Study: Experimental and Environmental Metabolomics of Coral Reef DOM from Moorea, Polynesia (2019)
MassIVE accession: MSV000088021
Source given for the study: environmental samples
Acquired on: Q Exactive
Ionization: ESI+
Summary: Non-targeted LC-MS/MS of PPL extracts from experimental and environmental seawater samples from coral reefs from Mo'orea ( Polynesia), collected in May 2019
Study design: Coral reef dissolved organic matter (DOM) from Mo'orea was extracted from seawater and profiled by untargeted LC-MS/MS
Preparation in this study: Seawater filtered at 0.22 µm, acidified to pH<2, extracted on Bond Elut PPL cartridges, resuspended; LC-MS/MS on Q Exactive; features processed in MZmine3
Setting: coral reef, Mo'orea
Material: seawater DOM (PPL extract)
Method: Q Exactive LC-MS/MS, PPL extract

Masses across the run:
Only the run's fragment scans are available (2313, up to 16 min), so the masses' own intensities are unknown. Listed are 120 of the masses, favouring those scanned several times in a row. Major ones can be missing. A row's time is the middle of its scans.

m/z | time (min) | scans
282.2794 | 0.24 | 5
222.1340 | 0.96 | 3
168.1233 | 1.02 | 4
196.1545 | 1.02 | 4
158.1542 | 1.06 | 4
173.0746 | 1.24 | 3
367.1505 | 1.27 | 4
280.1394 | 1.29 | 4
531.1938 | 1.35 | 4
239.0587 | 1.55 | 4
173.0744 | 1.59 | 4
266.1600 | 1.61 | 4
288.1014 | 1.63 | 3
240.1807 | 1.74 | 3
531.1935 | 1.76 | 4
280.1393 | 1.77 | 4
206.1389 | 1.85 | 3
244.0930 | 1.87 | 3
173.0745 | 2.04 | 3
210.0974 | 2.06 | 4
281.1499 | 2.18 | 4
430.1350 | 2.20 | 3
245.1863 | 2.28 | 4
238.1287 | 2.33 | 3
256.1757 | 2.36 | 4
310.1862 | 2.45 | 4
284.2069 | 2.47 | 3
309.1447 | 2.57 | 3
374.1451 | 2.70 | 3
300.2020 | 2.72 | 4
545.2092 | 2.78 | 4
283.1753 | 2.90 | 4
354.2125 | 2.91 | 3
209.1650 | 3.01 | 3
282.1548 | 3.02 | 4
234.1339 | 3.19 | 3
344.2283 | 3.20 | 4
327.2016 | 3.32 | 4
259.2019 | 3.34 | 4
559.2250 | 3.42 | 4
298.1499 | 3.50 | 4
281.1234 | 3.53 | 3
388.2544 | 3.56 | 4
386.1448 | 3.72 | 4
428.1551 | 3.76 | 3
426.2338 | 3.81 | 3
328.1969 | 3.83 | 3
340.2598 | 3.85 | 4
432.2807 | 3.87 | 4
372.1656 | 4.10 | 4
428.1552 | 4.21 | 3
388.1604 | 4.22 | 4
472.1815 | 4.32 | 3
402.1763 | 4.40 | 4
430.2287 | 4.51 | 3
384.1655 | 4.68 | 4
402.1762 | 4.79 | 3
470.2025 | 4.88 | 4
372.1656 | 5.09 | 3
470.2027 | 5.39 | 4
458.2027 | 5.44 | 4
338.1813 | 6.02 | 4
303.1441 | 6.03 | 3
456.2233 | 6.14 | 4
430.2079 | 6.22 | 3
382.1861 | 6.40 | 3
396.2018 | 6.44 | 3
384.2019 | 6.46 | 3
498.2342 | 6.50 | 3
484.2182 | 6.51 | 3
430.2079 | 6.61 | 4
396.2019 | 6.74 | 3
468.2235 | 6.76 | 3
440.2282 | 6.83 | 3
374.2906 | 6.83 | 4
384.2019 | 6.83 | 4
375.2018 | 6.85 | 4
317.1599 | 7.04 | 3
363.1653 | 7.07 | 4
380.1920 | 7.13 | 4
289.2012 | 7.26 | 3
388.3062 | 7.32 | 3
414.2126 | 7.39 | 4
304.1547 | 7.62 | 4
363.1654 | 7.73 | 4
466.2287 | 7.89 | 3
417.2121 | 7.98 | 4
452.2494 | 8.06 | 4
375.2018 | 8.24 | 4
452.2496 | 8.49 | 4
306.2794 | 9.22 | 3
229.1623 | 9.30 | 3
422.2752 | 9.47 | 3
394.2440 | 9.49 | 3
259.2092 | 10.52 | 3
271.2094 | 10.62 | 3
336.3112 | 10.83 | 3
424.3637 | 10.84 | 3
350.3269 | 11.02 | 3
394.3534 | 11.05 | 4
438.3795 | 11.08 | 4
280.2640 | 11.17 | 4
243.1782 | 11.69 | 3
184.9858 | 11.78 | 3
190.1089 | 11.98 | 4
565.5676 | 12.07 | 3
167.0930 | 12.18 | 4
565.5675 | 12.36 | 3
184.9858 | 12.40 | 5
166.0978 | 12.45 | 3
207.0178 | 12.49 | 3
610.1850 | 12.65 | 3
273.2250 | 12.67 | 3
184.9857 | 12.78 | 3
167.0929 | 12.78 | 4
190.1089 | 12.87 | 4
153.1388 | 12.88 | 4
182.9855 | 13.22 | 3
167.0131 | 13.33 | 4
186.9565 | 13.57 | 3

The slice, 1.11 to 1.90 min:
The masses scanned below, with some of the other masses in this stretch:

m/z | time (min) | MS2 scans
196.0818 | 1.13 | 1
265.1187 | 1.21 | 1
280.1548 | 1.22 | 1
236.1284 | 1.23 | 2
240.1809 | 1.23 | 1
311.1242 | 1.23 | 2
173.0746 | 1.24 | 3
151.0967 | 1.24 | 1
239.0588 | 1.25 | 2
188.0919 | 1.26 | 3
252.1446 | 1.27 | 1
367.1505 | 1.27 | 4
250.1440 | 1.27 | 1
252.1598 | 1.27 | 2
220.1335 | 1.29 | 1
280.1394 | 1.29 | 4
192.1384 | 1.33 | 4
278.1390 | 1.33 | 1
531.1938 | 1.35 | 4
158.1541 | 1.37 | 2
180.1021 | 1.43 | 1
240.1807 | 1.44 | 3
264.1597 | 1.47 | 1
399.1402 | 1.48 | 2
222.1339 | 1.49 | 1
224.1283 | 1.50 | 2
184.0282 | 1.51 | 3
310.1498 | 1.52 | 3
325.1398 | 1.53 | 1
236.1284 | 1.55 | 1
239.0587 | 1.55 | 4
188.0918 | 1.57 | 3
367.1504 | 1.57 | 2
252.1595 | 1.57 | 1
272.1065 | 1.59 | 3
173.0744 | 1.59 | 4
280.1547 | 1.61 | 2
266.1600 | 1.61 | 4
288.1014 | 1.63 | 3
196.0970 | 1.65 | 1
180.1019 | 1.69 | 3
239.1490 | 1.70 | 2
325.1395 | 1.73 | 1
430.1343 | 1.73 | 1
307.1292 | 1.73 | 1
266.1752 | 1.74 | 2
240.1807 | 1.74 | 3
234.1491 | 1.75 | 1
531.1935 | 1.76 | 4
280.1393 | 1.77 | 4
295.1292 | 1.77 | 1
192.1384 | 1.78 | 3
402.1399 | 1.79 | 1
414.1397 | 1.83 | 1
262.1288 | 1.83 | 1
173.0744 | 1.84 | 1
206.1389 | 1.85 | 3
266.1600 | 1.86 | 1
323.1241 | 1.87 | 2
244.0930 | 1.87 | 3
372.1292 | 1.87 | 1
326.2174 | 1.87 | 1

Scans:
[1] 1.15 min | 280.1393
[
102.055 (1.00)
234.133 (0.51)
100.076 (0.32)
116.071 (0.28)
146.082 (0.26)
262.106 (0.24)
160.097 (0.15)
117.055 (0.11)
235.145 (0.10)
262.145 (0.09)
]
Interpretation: C11H22NO7+; most likely C11H21NO7 as [M+H]+. No structure assigned.
Peaks: 234.133 = C10H20NO5+ (loss of CH2O2); 160.097 = C7H14NO3+; 146.082 = C6H12NO3+; 117.055 = C5H9O3+; 116.071 = C5H10NO2+; 102.055 = C4H8NO2+; 100.076 = C5H10NO+

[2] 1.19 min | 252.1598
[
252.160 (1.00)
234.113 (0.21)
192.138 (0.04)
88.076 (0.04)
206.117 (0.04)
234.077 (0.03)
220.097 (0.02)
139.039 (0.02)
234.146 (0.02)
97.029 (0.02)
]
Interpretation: Best ion formula, uncertain: C14H22NO3+.

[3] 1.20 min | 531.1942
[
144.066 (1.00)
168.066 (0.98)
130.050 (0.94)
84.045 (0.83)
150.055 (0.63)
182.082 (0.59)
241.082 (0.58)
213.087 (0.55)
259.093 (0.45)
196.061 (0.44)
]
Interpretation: C21H31N4O12+; most likely C21H30N4O12 as [M+H]+. No structure assigned.
Peaks: 259.093 = C10H15N2O6+; 241.082 = C10H13N2O5+; 213.087 = C9H13N2O4+; 196.061 = C9H10NO4+; 182.082 = C9H12NO3+; 168.066 = C8H10NO3+; 150.055 = C8H8NO2+; 144.066 = C6H10NO3+; 130.050 = C5H8NO3+; 84.045 = C4H6NO+

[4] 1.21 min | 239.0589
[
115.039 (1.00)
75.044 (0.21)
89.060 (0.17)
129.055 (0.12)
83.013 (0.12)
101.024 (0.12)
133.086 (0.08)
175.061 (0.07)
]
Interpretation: Best ion formula, uncertain: C8H15O6S+.
Peaks: 175.061 = C7H11O5+ (loss of CH4OS); 133.086 = C6H13O3+; 129.055 = C6H9O3+; 115.039 = C5H7O3+; 101.024 = C4H5O3+; 89.060 = C4H9O2+; 83.013 = C4H3O2+; 75.044 = C3H7O2+

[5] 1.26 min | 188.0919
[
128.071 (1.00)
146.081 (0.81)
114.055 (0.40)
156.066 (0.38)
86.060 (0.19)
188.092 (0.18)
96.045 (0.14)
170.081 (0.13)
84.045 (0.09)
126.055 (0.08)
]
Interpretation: Ion formula C8H14NO4+; adduct and structure open.
Peaks: 188.092 = precursor; 170.081 = C8H12NO3+ (loss of H2O); 156.066 = C7H10NO3+ (loss of CH4O); 146.081 = C6H12NO3+ (loss of C2H2O); 128.071 = C6H10NO2+ (loss of C2H4O2); 126.055 = C6H8NO2+ (loss of C2H6O2); 114.055 = C5H8NO2+ (loss of C3H6O2); 96.045 = C5H6NO+ (loss of C3H8O3); 86.060 = C4H8NO+; 84.045 = C4H6NO+

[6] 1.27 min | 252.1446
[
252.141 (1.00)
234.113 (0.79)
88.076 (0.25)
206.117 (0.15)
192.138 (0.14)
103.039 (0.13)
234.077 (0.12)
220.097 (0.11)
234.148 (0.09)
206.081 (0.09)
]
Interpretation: Best ion formula, uncertain: C10H22NO6+. Another ion of the same compound would help confirm this.

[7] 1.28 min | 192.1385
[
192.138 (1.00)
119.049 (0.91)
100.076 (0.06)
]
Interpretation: Ion formula C12H18NO+; adduct and structure open.
Peaks: 192.138 = precursor; 119.049 = C8H7O+ (loss of C4H11N); 100.076 = C5H10NO+ (loss of C7H8)

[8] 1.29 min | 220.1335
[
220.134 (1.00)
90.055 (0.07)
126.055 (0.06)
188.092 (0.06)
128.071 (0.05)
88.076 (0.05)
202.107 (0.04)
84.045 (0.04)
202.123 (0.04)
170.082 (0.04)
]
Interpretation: C13H18NO2+; most likely C13H17NO2 as [M+H]+. No structure assigned.
Peaks: 220.134 = precursor; 202.123 = C13H16NO+ (loss of H2O); 128.071 = C6H10NO2+ (loss of C7H8); 126.055 = C6H8NO2+ (loss of C7H10); 90.055 = C3H8NO2+; 88.076 = C4H10NO+; 84.045 = C4H6NO+

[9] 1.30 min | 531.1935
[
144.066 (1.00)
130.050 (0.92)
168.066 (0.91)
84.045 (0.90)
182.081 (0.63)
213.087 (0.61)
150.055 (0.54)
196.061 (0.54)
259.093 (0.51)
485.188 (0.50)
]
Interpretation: C21H31N4O12+; most likely C21H30N4O12 as [M+H]+. No structure assigned.
Peaks: 485.188 = C20H29N4O10+ (loss of CH2O2); 259.093 = C10H15N2O6+; 213.087 = C9H13N2O4+; 196.061 = C9H10NO4+; 182.081 = C9H12NO3+; 168.066 = C8H10NO3+; 150.055 = C8H8NO2+; 144.066 = C6H10NO3+; 130.050 = C5H8NO3+; 84.045 = C4H6NO+

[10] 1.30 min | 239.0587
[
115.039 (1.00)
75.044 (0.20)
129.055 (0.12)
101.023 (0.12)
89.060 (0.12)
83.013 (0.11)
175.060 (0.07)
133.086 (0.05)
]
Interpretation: Best ion formula, uncertain: C8H15O6S+.
Peaks: 175.060 = C7H11O5+ (loss of CH4OS); 133.086 = C6H13O3+; 129.055 = C6H9O3+; 115.039 = C5H7O3+; 101.023 = C4H5O3+; 89.060 = C4H9O2+; 83.013 = C4H3O2+; 75.044 = C3H7O2+

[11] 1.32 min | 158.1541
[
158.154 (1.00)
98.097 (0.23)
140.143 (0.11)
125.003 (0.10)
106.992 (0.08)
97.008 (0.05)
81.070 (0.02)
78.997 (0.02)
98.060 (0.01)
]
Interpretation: C9H20NO+; most likely C9H19NO as [M+H]+. No structure assigned.
Peaks: 158.154 = precursor; 140.143 = C9H18N+ (loss of H2O); 98.097 = C6H12N+ (loss of C3H8O); 81.070 = C6H9+

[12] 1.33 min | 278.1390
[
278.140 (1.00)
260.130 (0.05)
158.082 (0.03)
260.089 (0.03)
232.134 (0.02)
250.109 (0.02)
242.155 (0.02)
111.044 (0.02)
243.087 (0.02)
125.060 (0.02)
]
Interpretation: Ion formula C15H20NO4+; adduct and structure open.
Peaks: 278.140 = precursor; 232.134 = C14H18NO2+ (loss of CH2O2); 158.082 = C7H12NO3+; 125.060 = C7H9O2+; 111.044 = C6H7O2+

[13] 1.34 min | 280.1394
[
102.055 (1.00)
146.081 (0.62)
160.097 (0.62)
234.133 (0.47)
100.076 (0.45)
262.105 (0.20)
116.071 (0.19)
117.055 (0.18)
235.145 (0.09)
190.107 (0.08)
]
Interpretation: C11H22NO7+; most likely C11H21NO7 as [M+H]+. No structure assigned.
Peaks: 234.133 = C10H20NO5+ (loss of CH2O2); 190.107 = C8H16NO4+ (loss of C3H6O3); 160.097 = C7H14NO3+; 146.081 = C6H12NO3+; 117.055 = C5H9O3+; 116.071 = C5H10NO2+; 102.055 = C4H8NO2+; 100.076 = C5H10NO+

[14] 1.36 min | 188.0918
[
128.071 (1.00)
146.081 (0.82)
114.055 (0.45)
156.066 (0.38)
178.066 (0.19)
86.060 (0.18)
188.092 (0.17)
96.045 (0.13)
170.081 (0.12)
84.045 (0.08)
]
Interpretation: Ion formula C8H14NO4+; adduct and structure open. Likely class: Organooxygen compounds.
Peaks: 188.092 = precursor; 170.081 = C8H12NO3+ (loss of H2O); 156.066 = C7H10NO3+ (loss of CH4O); 146.081 = C6H12NO3+ (loss of C2H2O); 128.071 = C6H10NO2+ (loss of C2H4O2); 114.055 = C5H8NO2+ (loss of C3H6O2); 96.045 = C5H6NO+ (loss of C3H8O3); 86.060 = C4H8NO+; 84.045 = C4H6NO+

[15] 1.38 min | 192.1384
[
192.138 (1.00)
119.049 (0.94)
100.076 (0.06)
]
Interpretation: Ion formula C12H18NO+; adduct and structure open.
Peaks: 192.138 = precursor; 119.049 = C8H7O+ (loss of C4H11N); 100.076 = C5H10NO+ (loss of C7H8)

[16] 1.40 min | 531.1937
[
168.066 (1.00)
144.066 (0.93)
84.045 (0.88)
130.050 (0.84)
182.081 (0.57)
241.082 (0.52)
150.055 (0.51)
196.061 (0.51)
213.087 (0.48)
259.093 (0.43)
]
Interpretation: C21H31N4O12+; most likely C21H30N4O12 as [M+H]+. No structure assigned. Likely class: Carboxylic acids and derivatives.
Peaks: 259.093 = C10H15N2O6+; 241.082 = C10H13N2O5+; 213.087 = C9H13N2O4+; 196.061 = C9H10NO4+; 182.081 = C9H12NO3+; 168.066 = C8H10NO3+; 150.055 = C8H8NO2+; 144.066 = C6H10NO3+; 130.050 = C5H8NO3+; 84.045 = C4H6NO+

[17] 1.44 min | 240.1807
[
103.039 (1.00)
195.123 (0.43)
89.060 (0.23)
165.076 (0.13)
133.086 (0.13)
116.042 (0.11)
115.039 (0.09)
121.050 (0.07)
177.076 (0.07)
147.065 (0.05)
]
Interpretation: C10H26NO5+; most likely C10H22O5 as [M+NH4]+. No structure assigned.
Peaks: 195.123 = C8H19O5+ (loss of C2H7N); 121.050 = C4H9O4+; 115.039 = C5H7O3+; 103.039 = C4H7O3+; 89.060 = C4H9O2+

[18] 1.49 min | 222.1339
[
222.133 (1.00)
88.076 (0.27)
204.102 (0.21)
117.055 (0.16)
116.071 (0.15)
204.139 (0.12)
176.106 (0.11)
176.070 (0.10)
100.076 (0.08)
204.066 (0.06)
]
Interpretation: Best ion formula, uncertain: C9H20NO5+.

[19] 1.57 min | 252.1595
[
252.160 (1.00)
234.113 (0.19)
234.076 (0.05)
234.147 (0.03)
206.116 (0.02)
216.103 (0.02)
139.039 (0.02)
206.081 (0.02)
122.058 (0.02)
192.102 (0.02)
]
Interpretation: Best ion formula, uncertain: C14H22NO3+.

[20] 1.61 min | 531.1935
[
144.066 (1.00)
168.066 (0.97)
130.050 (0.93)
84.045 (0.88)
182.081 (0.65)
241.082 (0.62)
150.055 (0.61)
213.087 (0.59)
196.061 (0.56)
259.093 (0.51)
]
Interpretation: C21H31N4O12+; most likely C21H30N4O12 as [M+H]+. No structure assigned.
Peaks: 259.093 = C10H15N2O6+; 241.082 = C10H13N2O5+; 213.087 = C9H13N2O4+; 196.061 = C9H10NO4+; 182.081 = C9H12NO3+; 168.066 = C8H10NO3+; 150.055 = C8H8NO2+; 144.066 = C6H10NO3+; 130.050 = C5H8NO3+; 84.045 = C4H6NO+

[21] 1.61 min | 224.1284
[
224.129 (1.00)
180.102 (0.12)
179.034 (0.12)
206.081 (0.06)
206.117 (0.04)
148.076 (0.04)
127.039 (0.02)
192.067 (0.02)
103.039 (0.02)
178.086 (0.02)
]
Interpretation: Ion formula C12H18NO3+; adduct and structure open.
Peaks: 224.129 = precursor; 206.117 = C12H16NO2+ (loss of H2O); 180.102 = C10H14NO2+ (loss of C2H4O); 178.086 = C10H12NO2+ (loss of C2H6O); 148.076 = C9H10NO+ (loss of C3H8O2); 127.039 = C6H7O3+ (loss of C6H11N); 103.039 = C4H7O3+

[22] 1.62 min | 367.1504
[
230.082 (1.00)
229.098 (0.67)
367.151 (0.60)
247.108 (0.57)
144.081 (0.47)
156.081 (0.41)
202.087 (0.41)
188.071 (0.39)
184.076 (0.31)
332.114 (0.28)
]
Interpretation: Neutral losses: H2O + NH3 to 332.114. Formula candidates: C17H23N2O7+, score 0.93. Top candidate: [M+H]+ of C17H22N2O7. If C17H23N2O7+: assigned product ions: 332.114 C17H18NO6+, 247.108 C13H15N2O3+, 230.082 C13H12NO3+, 229.098 C13H13N2O2+, 202.087 C12H12NO2+, 188.071 C11H10NO2+, 184.076 C12H10NO+, 156.081 C11H10N+, 144.081 C10H10N+. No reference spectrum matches.

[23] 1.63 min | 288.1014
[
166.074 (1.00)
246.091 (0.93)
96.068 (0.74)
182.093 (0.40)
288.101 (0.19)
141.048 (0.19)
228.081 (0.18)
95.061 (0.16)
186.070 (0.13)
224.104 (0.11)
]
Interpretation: C11H18N3O4S+; most likely C11H17N3O4S as [M+H]+. No structure assigned.
Peaks: 288.101 = precursor; 246.091 = C9H16N3O3S+ (loss of C2H2O); 228.081 = C9H14N3O2S+ (loss of C2H4O2); 224.104 = C10H14N3O3+ (loss of CH4OS); 186.070 = C7H12N3OS+; 182.093 = C8H12N3O2+; 166.074 = C8H10N2O2+•; 141.048 = C6H9N2S+; 95.061 = C5H7N2+

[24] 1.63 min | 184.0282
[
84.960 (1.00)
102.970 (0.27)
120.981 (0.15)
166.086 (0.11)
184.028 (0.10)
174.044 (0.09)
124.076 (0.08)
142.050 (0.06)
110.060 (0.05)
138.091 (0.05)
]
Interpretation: Likely inorganic or metal-containing ion. This scan alone may not settle the call.

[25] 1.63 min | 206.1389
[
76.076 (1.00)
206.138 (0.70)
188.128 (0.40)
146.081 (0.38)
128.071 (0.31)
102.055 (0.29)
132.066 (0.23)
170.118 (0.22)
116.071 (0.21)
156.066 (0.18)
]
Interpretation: C9H20NO4+; most likely C9H19NO4 as [M+H]+. No structure assigned.
Peaks: 206.138 = precursor; 188.128 = C9H18NO3+ (loss of H2O); 170.118 = C9H16NO2+ (loss of 2 H2O); 146.081 = C6H12NO3+ (loss of C3H8O); 132.066 = C5H10NO3+ (loss of C4H10O); 128.071 = C6H10NO2+; 116.071 = C5H10NO2+ (loss of C4H10O2); 102.055 = C4H8NO2+; 76.076 = C3H10NO+

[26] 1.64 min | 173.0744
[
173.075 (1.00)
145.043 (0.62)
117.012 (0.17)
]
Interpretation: C7H13N2OS+; most likely C7H12N2OS as [M+H]+. No structure assigned.
Peaks: 173.075 = precursor; 145.043 = C5H9N2OS+ (loss of C2H4); 117.012 = C3H5N2OS+ (loss of C4H8)

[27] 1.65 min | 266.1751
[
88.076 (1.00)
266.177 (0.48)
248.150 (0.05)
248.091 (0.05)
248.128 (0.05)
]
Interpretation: Best ion formula, uncertain: C15H24NO3+.
Peaks: 266.177 = precursor; 88.076 = C4H10NO+

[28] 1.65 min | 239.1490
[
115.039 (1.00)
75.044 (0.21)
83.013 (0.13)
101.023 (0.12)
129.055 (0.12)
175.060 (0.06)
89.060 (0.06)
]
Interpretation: C10H23O6+; most likely C10H22O6 as [M+H]+. No structure assigned.
Peaks: 129.055 = C6H9O3+; 115.039 = C5H7O3+; 101.023 = C4H5O3+; 89.060 = C4H9O2+; 83.013 = C4H3O2+; 75.044 = C3H7O2+

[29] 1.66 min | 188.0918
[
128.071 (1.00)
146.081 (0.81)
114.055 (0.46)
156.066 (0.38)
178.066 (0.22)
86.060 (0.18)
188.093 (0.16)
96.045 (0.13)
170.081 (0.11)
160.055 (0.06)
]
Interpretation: Ion formula C8H14NO4+; adduct and structure open.
Peaks: 188.093 = precursor; 170.081 = C8H12NO3+ (loss of H2O); 156.066 = C7H10NO3+ (loss of CH4O); 146.081 = C6H12NO3+ (loss of C2H2O); 128.071 = C6H10NO2+ (loss of C2H4O2); 114.055 = C5H8NO2+ (loss of C3H6O2); 96.045 = C5H6NO+ (loss of C3H8O3); 86.060 = C4H8NO+

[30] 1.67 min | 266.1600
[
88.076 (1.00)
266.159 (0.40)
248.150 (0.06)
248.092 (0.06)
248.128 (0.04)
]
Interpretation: Best ion formula, uncertain: C11H24NO6+.
Peaks: 266.159 = precursor; 248.150 = C11H22NO5+ (loss of H2O); 88.076 = C4H10NO+

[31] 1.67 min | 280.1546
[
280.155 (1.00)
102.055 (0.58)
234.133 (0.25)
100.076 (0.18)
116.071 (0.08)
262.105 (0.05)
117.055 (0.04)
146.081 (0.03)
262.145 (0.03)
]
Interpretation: Ion formula C15H22NO4+; adduct and structure open.
Peaks: 280.155 = precursor; 262.145 = C15H20NO3+ (loss of H2O); 146.081 = C6H12NO3+; 117.055 = C5H9O3+; 116.071 = C5H10NO2+; 102.055 = C4H8NO2+; 100.076 = C5H10NO+

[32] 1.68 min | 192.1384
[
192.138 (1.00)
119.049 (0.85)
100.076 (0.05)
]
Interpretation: Ion formula C12H18NO+; adduct and structure open.
Peaks: 192.138 = precursor; 119.049 = C8H7O+ (loss of C4H11N); 100.076 = C5H10NO+ (loss of C7H8)

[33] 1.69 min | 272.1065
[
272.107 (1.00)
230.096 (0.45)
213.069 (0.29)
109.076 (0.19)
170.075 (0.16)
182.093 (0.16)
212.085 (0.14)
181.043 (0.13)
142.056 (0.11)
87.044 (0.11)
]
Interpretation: C11H18N3O3S+; most likely C11H17N3O3S as [M+H]+. No structure assigned.
Structure candidates for C11H17N3O3S [M+H]+, most likely first: COC(=O)C(Cc1c(SC)ncn1C)NC(C)=O (in silico) (0.11); none of these (0.89)
Peaks: 272.107 = precursor; 230.096 = C9H16N3O2S+ (loss of C2H2O); 213.069 = C9H13N2O2S+ (loss of C2H5NO); 212.085 = C9H14N3OS+ (loss of C2H4O2); 182.093 = C8H12N3O2+ (loss of C3H6OS); 181.043 = C8H9N2OS+ (loss of C3H9NO2); 170.075 = C7H12N3S+; 109.076 = C6H9N2+; 87.044 = C4H7O2+

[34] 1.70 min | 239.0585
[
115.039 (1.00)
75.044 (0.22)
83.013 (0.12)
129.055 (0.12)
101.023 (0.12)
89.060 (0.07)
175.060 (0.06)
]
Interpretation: Best ion formula, uncertain: C8H15O6S+.
Peaks: 175.060 = C7H11O5+ (loss of CH4OS); 129.055 = C6H9O3+; 115.039 = C5H7O3+; 101.023 = C4H5O3+; 89.060 = C4H9O2+; 83.013 = C4H3O2+; 75.044 = C3H7O2+

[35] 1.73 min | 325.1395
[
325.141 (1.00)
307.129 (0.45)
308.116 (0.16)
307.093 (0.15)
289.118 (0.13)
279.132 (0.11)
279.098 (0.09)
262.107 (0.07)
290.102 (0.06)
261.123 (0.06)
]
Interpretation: C15H21N2O6+; most likely C15H20N2O6 as [M+H]+. No structure assigned.
Peaks: 325.141 = precursor; 307.129 = C15H19N2O5+ (loss of H2O); 290.102 = C15H16NO5+ (loss of H2O + NH3); 289.118 = C15H17N2O4+ (loss of 2 H2O); 279.098 = C13H15N2O5+ (loss of C2H6O); 262.107 = C14H16NO4+ (loss of CH5NO2); 261.123 = C14H17N2O3+ (loss of CH2O2 + H2O)

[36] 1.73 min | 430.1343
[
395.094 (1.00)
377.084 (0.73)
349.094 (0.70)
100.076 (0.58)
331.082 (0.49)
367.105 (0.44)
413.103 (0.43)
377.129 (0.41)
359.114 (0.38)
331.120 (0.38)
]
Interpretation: Ion formula C18H24NO11+; adduct and structure open. This scan alone may not settle the call.

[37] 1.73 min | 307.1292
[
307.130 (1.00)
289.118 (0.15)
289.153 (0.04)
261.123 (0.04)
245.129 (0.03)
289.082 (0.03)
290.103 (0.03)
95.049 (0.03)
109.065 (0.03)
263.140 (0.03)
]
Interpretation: Elutes with scan 35, and together they fit one molecule, C15H20N2O6, as [M+H]+ there and [M+H-H2O]+ here. That would make the ion C15H19N2O5+.
Peaks: 307.130 = precursor; 290.103 = C15H16NO5+ (loss of NH3); 289.118 = C15H17N2O4+ (loss of H2O); 263.140 = C14H19N2O3+ (loss of CO2); 261.123 = C14H17N2O3+ (loss of CH2O2); 245.129 = C14H17N2O2+ (loss of CH2O3); 109.065 = C7H9O+; 95.049 = C6H7O+

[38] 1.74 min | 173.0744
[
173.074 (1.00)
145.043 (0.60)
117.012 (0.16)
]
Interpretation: C7H13N2OS+; most likely C7H12N2OS as [M+H]+. No structure assigned.
Peaks: 173.074 = precursor; 145.043 = C5H9N2OS+ (loss of C2H4); 117.012 = C3H5N2OS+ (loss of C4H8)

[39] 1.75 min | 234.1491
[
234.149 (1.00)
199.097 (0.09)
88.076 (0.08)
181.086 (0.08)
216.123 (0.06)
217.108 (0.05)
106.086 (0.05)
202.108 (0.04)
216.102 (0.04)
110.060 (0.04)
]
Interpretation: Best ion formula, uncertain: C14H20NO2+. This scan alone may not settle the call.
Peaks: 234.149 = precursor; 110.060 = C6H8NO+; 106.086 = C4H12NO2+; 88.076 = C4H10NO+

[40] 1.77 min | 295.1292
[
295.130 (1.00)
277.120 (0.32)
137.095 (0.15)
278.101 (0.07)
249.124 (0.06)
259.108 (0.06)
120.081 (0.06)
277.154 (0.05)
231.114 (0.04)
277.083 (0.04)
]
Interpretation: Ion formula C14H19N2O5+; adduct and structure open.

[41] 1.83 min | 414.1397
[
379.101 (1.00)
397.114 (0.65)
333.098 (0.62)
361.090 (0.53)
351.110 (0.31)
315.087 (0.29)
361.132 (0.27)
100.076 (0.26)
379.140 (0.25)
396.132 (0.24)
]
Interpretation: Ion formula C18H24NO10+; adduct and structure open.
Peaks: 397.114 = C18H21O10+ (loss of NH3); 333.098 = C17H17O7+; 315.087 = C17H15O6+

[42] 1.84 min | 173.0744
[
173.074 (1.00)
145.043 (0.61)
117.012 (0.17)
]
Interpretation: C7H13N2OS+; most likely C7H12N2OS as [M+H]+. No structure assigned.
Peaks: 173.074 = precursor; 145.043 = C5H9N2OS+ (loss of C2H4); 117.012 = C3H5N2OS+ (loss of C4H8)

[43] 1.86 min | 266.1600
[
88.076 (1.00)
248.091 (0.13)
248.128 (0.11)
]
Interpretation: C11H24NO6+; most likely C11H23NO6 as [M+H]+. No structure assigned.
Peaks: 88.076 = C4H10NO+

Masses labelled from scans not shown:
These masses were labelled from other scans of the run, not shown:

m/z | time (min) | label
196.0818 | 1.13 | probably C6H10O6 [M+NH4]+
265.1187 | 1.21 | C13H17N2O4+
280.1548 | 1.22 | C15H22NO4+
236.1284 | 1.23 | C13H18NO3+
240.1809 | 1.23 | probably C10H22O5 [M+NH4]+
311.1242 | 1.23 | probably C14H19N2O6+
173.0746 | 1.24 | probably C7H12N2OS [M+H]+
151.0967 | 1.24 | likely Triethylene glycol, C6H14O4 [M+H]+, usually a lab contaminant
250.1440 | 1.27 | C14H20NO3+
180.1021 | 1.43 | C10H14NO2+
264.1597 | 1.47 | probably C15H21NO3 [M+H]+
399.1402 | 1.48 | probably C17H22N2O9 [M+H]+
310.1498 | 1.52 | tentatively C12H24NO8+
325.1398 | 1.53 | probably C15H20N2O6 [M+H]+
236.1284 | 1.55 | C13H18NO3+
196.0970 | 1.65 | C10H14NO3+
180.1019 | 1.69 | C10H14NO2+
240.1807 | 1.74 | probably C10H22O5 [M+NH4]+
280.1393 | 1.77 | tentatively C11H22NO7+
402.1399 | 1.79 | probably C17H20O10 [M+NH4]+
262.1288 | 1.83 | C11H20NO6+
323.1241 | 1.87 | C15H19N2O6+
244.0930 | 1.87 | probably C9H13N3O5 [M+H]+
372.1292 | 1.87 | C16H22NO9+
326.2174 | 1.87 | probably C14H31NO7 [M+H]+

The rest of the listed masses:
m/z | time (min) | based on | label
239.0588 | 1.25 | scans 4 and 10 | tentatively C8H15O6S+
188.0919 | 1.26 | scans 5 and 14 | C8H14NO4+
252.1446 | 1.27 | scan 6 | tentatively C10H22NO6+
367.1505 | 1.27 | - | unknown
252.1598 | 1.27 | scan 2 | tentatively C14H22NO3+
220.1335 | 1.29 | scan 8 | probably C13H17NO2 [M+H]+
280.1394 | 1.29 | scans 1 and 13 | probably C11H21NO7 [M+H]+, in a PEG-type series, so probably a contaminant
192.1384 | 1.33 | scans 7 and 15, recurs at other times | C12H18NO+ (perhaps background, or a peak's tail)
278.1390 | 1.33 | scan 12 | C15H20NO4+
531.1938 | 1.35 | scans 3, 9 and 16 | probably C21H30N4O12 [M+H]+
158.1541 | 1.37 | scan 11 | probably C9H19NO [M+H]+
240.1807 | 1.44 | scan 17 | probably C10H22O5 [M+NH4]+
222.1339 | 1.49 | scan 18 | tentatively C9H20NO5+
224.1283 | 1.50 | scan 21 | C12H18NO3+
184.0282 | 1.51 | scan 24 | probably an inorganic or metal-containing ion
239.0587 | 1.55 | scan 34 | tentatively C8H15O6S+
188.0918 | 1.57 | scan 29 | C8H14NO4+
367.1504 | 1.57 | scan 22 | unknown
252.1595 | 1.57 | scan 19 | tentatively C14H22NO3+
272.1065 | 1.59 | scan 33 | probably C11H17N3O3S [M+H]+
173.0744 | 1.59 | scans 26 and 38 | probably C7H12N2OS [M+H]+
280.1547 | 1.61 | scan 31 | C15H22NO4+
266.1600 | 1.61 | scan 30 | tentatively C11H24NO6+
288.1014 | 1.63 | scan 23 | probably C11H17N3O4S [M+H]+
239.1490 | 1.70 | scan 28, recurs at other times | probably C10H22O6 [M+H]+ (perhaps background, or a peak's tail)
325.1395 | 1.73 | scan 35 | probably C15H20N2O6 [M+H]+
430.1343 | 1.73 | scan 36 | probably C18H24NO11+
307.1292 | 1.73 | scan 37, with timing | probably [M+H-H2O]+ of the molecule that gives 325.1395 (C15H20N2O6)
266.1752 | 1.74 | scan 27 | tentatively C15H24NO3+
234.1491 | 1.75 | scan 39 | tentatively C14H20NO2+
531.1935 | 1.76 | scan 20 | probably C21H30N4O12 [M+H]+
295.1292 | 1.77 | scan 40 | probably C14H19N2O5+
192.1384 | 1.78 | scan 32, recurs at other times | C12H18NO+ (perhaps background, or a peak's tail)
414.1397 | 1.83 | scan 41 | C18H24NO10+
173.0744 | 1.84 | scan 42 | probably C7H12N2OS [M+H]+
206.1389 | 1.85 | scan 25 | probably C9H19NO4 [M+H]+
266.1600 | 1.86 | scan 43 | probably C11H23NO6 [M+H]+

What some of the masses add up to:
- At 1.73 min, 2 masses probably come from one molecule, C15H20N2O6: 325.1395 [M+H]+ and 307.1292 [M+H-H2O]+.